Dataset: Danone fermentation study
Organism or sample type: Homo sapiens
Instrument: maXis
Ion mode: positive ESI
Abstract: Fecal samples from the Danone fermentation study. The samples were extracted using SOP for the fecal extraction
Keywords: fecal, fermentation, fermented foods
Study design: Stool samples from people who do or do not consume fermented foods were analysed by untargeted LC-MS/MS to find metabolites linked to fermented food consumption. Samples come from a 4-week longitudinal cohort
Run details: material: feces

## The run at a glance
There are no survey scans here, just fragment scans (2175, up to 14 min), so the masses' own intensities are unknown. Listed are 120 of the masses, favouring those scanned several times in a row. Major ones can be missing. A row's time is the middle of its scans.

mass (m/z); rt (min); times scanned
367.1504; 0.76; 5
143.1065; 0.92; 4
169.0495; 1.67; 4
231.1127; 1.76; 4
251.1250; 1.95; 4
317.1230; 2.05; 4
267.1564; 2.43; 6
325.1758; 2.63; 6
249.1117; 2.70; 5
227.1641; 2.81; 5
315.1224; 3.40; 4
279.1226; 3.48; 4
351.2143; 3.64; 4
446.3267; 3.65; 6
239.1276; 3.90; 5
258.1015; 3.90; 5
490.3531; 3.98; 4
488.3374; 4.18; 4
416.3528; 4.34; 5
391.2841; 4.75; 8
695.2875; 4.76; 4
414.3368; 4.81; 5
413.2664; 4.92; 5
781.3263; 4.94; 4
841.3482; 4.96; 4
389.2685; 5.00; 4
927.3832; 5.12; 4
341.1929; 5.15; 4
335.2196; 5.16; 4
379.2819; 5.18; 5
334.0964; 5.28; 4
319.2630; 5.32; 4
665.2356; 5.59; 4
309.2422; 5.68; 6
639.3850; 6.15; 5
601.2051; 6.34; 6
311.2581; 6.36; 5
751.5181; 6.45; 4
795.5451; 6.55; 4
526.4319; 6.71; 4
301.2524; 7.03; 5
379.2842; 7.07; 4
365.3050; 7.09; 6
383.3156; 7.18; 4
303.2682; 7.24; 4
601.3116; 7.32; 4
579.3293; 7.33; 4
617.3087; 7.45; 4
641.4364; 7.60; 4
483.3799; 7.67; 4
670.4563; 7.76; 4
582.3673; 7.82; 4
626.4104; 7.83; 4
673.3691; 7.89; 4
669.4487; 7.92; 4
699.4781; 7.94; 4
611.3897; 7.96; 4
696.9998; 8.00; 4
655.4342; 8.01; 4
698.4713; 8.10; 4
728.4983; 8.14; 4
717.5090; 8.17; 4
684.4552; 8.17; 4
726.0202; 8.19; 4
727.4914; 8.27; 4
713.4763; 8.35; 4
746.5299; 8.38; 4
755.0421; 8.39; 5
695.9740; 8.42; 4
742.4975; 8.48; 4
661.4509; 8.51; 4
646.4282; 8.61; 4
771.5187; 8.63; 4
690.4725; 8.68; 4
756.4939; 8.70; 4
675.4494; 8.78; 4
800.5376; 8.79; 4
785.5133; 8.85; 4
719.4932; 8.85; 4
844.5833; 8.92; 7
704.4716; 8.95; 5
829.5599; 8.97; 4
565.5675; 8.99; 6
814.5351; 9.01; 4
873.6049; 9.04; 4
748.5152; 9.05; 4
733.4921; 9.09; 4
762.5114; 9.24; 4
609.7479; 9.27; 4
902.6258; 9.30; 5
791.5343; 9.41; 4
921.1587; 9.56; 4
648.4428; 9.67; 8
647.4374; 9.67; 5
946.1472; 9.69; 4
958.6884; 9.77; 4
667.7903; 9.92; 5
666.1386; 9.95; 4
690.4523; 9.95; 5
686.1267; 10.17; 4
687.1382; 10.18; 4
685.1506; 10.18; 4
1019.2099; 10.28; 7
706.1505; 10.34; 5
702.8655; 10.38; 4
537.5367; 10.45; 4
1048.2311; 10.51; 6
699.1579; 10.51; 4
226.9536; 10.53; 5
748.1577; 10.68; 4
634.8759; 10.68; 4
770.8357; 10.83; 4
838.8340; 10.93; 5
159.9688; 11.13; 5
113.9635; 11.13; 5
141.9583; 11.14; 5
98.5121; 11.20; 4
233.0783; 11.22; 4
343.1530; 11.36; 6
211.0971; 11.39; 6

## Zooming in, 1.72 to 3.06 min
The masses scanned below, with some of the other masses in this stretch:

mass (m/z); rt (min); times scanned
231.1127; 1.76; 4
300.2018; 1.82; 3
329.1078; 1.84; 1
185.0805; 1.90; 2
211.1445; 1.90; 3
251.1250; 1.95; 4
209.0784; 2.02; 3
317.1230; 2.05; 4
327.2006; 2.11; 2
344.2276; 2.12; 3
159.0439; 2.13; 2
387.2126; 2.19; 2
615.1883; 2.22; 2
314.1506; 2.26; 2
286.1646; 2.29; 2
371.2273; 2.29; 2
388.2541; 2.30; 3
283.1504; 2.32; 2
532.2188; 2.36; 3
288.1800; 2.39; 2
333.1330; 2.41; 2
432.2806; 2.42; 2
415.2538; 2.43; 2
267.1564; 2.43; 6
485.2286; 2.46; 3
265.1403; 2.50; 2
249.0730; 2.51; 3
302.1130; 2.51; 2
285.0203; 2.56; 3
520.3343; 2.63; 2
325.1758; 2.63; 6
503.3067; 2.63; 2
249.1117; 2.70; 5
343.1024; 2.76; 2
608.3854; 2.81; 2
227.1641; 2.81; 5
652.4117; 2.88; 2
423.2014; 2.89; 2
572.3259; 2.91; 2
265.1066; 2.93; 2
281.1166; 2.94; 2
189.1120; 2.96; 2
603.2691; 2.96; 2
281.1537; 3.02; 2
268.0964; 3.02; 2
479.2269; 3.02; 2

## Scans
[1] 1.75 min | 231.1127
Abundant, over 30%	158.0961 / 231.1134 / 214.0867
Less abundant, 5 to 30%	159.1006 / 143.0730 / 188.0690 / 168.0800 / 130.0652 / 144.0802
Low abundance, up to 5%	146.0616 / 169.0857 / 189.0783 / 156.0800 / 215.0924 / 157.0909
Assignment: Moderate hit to Tetrahydroharman-3-carboxylic acid, CC1NC(C(=O)O)Cc2c1[nH]c1ccccc21; C13H14N2O2 as [M+H]+. The formula is firmer than the structure. Belongs to Alkaloids and derivatives / Harmala alkaloids.
Peak assignments:
- 130.0652 = C9H8N+ loss of C4H7NO2
- 143.0730 = C10H9N+•
- 144.0802 = C10H10N+ loss of C3H5NO2
- 158.0961 = C11H12N+ loss of C2H3NO2
- 168.0800 = C12H10N+ loss of CH5NO2
- 214.0867 = C13H12NO2+ loss of NH3
- 231.1134 = C13H15N2O2+ precursor

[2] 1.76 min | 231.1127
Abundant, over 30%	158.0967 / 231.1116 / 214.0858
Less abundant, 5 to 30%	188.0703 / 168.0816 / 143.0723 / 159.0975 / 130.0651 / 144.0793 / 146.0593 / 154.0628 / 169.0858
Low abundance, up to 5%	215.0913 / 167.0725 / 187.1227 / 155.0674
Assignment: C13H14N2O2, seen as [M+H]+. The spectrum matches Tetrahydroharman-3-carboxylic acid, CC1NC(C(=O)O)Cc2c1[nH]c1ccccc21 (MSI level 2).
Peak assignments:
- 130.0651 = C9H8N+ indolylmethyl (quinolinium)
- 143.0723 = C10H9N+•
- 146.0593 = C9H8NO+ loss of C4H7NO
- 158.0967 = C11H12N+ loss of C2H3NO2
- 187.1227 = C12H15N2+ loss of CO2
- 188.0703 = C11H10NO2+ loss of C2H5N
- 214.0858 = C13H12NO2+ loss of NH3
- 231.1116 = C13H15N2O2+ precursor

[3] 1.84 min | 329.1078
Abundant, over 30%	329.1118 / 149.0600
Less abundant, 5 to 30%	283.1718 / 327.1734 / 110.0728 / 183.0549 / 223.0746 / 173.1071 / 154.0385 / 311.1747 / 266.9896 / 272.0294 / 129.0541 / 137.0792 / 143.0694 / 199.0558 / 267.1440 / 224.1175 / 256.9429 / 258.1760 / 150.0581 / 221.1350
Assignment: Fragments with one fitting formula: 173.1071 C11H13N2+.

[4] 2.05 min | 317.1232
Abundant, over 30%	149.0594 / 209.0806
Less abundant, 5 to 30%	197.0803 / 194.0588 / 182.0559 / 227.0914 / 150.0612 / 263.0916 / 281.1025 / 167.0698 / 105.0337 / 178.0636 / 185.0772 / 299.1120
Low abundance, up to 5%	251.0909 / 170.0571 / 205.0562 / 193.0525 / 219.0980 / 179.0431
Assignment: The ion is C14H21O8+. May be an in-source fragment.
Peak assignments:
- 105.0337 = C7H5O+
- 149.0594 = C9H9O2+ loss of C5H12O6
- 167.0698 = C9H11O3+ loss of C5H10O5
- 197.0803 = C10H13O4+ loss of C4H8O4
- 209.0806 = C11H13O4+ loss of C3H8O4
- 227.0914 = C11H15O5+ loss of C3H6O3
- 251.0909 = C13H15O5+
- 263.0916 = C14H15O5+ loss of 3 H2O
- 281.1025 = C14H17O6+ loss of 2 H2O
- 299.1120 = C14H19O7+ loss of H2O

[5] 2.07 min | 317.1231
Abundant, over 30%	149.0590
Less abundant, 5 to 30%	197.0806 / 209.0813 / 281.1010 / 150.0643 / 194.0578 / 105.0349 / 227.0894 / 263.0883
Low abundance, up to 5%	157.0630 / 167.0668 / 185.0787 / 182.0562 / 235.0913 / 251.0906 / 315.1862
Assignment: The ion is C14H21O8+. May be an in-source fragment.
Peak assignments:
- 149.0590 = C9H9O2+ loss of C5H12O6
- 197.0806 = C10H13O4+ loss of C4H8O4
- 209.0813 = C11H13O4+ loss of C3H8O4
- 281.1010 = C14H17O6+ loss of 2 H2O

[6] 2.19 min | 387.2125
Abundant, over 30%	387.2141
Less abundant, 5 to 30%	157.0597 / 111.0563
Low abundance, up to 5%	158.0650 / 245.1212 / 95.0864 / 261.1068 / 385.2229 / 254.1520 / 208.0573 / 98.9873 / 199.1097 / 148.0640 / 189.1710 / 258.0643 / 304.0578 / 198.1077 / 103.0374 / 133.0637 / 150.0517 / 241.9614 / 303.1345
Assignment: Fragments with one fitting formula: 157.0597 C6H9N2O3+.

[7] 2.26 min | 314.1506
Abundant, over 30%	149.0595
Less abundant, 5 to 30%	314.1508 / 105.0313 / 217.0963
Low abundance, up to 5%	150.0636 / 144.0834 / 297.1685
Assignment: Tentative formulas, best first: C17H20N3O3+ 0.26.

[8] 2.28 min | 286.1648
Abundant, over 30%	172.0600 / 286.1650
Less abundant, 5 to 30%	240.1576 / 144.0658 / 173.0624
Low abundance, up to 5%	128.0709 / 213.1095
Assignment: Ion C14H24NO5+, likely [M+H]+ of C14H23NO5; structure open.
Peak assignments:
- 144.0658 = C6H10NO3+ loss of C8H14O2
- 172.0600 = C7H10NO4+ loss of C7H14O
- 286.1650 = C14H24NO5+ precursor

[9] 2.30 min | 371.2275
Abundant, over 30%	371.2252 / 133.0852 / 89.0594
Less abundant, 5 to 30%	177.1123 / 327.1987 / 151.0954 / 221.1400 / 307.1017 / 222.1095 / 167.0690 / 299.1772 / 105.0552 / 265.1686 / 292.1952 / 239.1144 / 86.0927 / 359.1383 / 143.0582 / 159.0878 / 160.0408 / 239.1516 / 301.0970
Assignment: The ion is C16H35O9+.
Peak assignments:
- 89.0594 = C4H9O2+
- 105.0552 = C4H9O3+
- 133.0852 = C6H13O3+
- 151.0954 = C6H15O4+
- 177.1123 = C8H17O4+ loss of C8H18O5
- 371.2252 = C16H35O9+ precursor

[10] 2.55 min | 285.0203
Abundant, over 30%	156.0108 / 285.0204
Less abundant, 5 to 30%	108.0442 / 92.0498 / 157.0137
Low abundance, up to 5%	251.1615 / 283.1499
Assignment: Best structure, with high confidence: Sulfachloropyridazine, Nc1ccc(S(=O)(=O)Nc2ccc(Cl)nn2)cc1 (C10H9ClN4O2S, [M+H]+). Class: Benzene and substituted derivatives.
Peak assignments:
- 92.0498 = C6H6N+ loss of C4H4ClN3O2S
- 108.0442 = C6H6NO+ loss of C4H4ClN3OS
- 156.0108 = C6H6NO2S+ loss of C4H4ClN3
- 285.0204 = C10H10ClN4O2S+ precursor
Ranked candidates for C10H9ClN4O2S [M+H]+:
- 91% Sulfachloropyridazine, Nc1ccc(S(=O)(=O)Nc2ccc(Cl)nn2)cc1
- 4% Sulfaclozine, Nc1ccc(S(=O)(=O)Nc2cncc(Cl)n2)cc1
- 5% none of these

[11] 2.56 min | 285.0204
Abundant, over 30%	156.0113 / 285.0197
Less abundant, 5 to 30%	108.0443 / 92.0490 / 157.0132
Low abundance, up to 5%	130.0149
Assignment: [M+H]+ of Sulfachloropyridazine (C10H9ClN4O2S); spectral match. Nc1ccc(S(=O)(=O)Nc2ccc(Cl)nn2)cc1 Ambiguous: Sulfaclozine (Nc1ccc(S(=O)(=O)Nc2cncc(Cl)n2)cc1) fits too.
Peak assignments:
- 92.0490 = C6H6N+ loss of C4H4ClN3O2S
- 108.0443 = C6H6NO+ loss of C4H4ClN3OS
- 156.0113 = C6H6NO2S+ loss of C4H4ClN3
- 285.0197 = C10H10ClN4O2S+ precursor

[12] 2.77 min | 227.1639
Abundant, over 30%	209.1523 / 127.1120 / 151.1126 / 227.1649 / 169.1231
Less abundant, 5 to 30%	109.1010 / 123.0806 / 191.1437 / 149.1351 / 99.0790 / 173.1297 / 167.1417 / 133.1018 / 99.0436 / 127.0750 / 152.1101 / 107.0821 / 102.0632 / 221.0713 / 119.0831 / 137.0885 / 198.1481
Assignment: Ion C13H23O3+, likely [M+H]+ of C13H22O3; structure open.
Peak assignments:
- 99.0436 = C5H7O2+ loss of C8H16O
- 109.1010 = C8H13+ loss of C5H10O3
- 123.0806 = C8H11O+ loss of C5H12O2
- 127.0750 = C7H11O2+ loss of C6H12O
- 127.1120 = C8H15O+ loss of C5H8O2
- 133.1018 = C10H13+
- 191.1437 = C13H19O+ loss of 2 H2O
- 209.1523 = C13H21O2+ loss of H2O
- 227.1649 = C13H23O3+ precursor

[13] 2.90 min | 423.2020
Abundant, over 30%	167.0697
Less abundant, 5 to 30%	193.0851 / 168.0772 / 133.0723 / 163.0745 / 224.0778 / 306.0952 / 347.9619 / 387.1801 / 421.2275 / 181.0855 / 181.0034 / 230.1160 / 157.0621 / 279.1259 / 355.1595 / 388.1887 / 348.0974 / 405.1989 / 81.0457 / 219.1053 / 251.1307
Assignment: Ion C22H31O8+, likely [M+H]+ of C22H30O8; structure open.
Peak assignments:
- 163.0745 = C10H11O2+
- 167.0697 = C9H11O3+
- 168.0772 = C9H12O3+•
- 181.0855 = C10H13O3+
- 193.0851 = C11H13O3+
- 387.1801 = C22H27O6+ loss of 2 H2O
- 388.1887 = C22H28O6+•
Ranked candidates for C22H30O8 [M+H]+:
- 29% 5,5'-Dimethoxysecoisolariciresinol, COc1cc(CC(CO)C(CO)Cc2cc(OC)c(O)c(OC)c2)cc(OC)c1O
- 71% none of these

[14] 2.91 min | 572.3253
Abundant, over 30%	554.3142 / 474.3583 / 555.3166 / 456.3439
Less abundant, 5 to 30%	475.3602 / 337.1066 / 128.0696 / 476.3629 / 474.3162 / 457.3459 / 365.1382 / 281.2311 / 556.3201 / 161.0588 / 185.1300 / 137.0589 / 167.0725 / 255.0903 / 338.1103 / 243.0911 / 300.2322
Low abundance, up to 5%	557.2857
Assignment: Ion formula probably C29H50NO8S+.
Peak assignments:
- 128.0696 = C6H10NO2+
- 137.0589 = C8H9O2+
- 161.0588 = C10H9O2+
- 255.0903 = C9H19O6S+
- 300.2322 = C20H30NO+
- 474.3583 = C29H48NO4+ loss of H2O4S
- 554.3142 = C29H48NO7S+ loss of H2O

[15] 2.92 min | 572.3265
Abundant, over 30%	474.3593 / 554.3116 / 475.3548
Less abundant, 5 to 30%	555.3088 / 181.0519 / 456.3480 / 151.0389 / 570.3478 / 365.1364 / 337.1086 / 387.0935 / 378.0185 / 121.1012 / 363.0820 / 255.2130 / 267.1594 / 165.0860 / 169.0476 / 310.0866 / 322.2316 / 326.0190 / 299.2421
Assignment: Ion formula probably C29H50NO8S+.
Peak assignments:
- 121.1012 = C9H13+
- 151.0389 = C8H7O3+
- 255.2130 = C16H31S+
- 267.1594 = C15H23O4+
- 456.3480 = C26H50NO3S+ loss of C3O5
- 474.3593 = C29H48NO4+ loss of H2O4S
- 554.3116 = C29H48NO7S+ loss of H2O

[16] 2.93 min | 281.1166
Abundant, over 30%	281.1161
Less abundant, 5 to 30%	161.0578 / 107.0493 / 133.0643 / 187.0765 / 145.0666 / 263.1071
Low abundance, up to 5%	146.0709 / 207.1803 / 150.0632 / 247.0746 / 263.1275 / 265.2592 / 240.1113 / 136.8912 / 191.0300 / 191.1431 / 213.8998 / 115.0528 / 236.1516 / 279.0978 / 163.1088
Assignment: The ion is C18H17O3+.

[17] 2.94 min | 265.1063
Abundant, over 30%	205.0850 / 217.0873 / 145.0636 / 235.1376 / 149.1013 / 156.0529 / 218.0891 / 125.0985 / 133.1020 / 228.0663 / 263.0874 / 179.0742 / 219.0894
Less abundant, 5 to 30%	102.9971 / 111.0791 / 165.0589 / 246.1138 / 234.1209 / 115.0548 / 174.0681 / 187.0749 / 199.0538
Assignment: Ion formula probably C14H17O5+.

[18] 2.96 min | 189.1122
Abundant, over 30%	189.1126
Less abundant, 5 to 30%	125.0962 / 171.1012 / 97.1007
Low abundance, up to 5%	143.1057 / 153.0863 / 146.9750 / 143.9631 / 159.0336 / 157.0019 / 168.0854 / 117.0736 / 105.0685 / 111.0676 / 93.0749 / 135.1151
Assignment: Tentatively Azelaic acid, O=C(O)CCCCCCCC(=O)O (C9H16O4, [M+H]+). Class: Fatty Acyls. A better scan would help confirm this.
Peak assignments:
- 97.1007 = C7H13+ loss of C2H4O4
- 125.0962 = C8H13O+ loss of CH2O2 + H2O
- 143.1057 = C8H15O2+ loss of CH2O2
- 171.1012 = C9H15O3+ loss of H2O
- 189.1126 = C9H17O4+ precursor
Ranked candidates for C9H16O4 [M+H]+:
- 64% Azelaic acid, O=C(O)CCCCCCCC(=O)O
- 36% none of these

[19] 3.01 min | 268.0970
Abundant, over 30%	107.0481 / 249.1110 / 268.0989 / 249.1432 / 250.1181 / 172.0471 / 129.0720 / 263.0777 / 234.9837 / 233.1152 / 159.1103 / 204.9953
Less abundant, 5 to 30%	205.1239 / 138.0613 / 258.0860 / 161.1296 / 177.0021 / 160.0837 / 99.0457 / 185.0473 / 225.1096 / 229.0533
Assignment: Ion formula probably C16H14NO3+. A better scan would help confirm this.

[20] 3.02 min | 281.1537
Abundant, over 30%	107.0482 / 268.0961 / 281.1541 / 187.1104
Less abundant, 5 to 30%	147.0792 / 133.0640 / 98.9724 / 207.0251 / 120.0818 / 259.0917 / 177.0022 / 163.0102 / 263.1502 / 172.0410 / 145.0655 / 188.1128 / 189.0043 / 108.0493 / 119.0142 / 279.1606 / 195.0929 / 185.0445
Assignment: The ion is C19H21O2+. A better scan would help confirm this.

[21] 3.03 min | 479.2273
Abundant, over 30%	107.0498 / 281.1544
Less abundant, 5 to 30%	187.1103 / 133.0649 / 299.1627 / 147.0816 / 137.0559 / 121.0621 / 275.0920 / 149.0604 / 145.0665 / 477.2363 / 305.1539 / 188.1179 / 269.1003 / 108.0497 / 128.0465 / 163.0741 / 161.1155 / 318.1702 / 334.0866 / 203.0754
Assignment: Ion C25H35O9+, likely [M+H]+ of C25H34O9; structure open.
Peak assignments:
- 107.0498 = C7H7O+
- 133.0649 = C9H9O+
- 149.0604 = C9H9O2+
- 269.1003 = C13H17O6+
- 275.0920 = C15H15O5+
- 281.1544 = C19H21O2+ loss of C6H14O7
- 299.1627 = C19H23O3+ loss of C6H12O6
Ranked candidates for C25H34O9 [M+H]+:
- 20% OCC1OC(OC(CCc2ccc(O)cc2)CC(O)CCc2ccc(O)cc2)C(O)C(O)C1O
- 9% OCC1OC(OC(CCCCc2ccc(O)c(O)c2)CCc2ccc(O)cc2)C(O)C(O)C1O
- 71% none of these

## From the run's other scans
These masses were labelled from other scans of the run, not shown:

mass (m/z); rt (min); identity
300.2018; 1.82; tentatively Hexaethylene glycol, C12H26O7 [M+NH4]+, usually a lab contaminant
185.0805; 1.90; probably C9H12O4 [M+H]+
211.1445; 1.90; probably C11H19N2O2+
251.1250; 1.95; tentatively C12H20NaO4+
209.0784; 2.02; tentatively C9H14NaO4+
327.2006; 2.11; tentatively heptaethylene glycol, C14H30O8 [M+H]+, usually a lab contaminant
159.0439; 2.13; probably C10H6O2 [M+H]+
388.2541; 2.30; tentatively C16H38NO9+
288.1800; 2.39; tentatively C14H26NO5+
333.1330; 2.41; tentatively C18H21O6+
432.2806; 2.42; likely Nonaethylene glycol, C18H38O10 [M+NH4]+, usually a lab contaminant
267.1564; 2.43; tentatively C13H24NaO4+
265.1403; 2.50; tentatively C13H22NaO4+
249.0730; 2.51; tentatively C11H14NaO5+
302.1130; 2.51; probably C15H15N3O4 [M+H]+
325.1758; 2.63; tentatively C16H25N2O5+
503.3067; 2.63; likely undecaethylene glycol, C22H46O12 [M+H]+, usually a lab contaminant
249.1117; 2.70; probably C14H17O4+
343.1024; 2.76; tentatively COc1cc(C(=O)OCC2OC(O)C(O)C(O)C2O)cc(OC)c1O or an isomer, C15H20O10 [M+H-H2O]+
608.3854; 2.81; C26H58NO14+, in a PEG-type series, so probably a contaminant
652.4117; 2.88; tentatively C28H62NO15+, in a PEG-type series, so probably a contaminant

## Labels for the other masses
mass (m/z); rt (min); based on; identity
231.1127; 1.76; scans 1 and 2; putatively Tetrahydroharman-3-carboxylic acid, C13H14N2O2 [M+H]+
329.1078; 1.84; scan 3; no label
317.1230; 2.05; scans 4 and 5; C14H21O8+
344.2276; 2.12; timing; probably [M+NH4]+ of the molecule that gives 327.2006 (tentatively heptaethylene glycol), usually a lab contaminant
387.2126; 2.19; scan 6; no label
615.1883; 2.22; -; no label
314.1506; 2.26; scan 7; no label
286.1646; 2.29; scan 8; probably C14H23NO5 [M+H]+
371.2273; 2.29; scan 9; C16H35O9+, in a PEG-type series, so probably a contaminant
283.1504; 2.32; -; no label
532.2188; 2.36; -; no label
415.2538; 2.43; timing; probably [M+H]+ of the molecule that gives 432.2806 (likely Nonaethylene glycol), usually a lab contaminant
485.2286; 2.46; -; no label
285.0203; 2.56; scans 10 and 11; Sulfachloropyridazine, C10H9ClN4O2S [M+H]+, often an added standard
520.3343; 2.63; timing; probably [M+NH4]+ of the molecule that gives 503.3067 (likely undecaethylene glycol), usually a lab contaminant
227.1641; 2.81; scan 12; probably C13H22O3 [M+H]+
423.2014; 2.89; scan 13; probably C22H30O8 [M+H]+
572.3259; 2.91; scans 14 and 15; tentatively C29H50NO8S+
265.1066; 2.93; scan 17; tentatively C14H17O5+
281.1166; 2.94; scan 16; probably C18H17O3+
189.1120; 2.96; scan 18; tentatively Azelaic acid, C9H16O4 [M+H]+
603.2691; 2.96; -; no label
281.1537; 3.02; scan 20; probably C19H21O2+
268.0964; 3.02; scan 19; tentatively C16H14NO3+
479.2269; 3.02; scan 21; probably C25H34O9 [M+H]+

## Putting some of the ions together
- At 2.11 min, 2 masses probably come from one molecule, tentatively heptaethylene glycol (C14H30O8), usually a lab contaminant: 327.2006 [M+H]+ and 344.2276 [M+NH4]+.
- At 2.42 min, 2 masses probably come from one molecule, likely Nonaethylene glycol (C18H38O10), usually a lab contaminant: 432.2806 [M+NH4]+ and 415.2538 [M+H]+.
- At 2.63 min, 2 masses probably come from one molecule, likely undecaethylene glycol (C22H46O12), usually a lab contaminant: 503.3067 [M+H]+ and 520.3343 [M+NH4]+.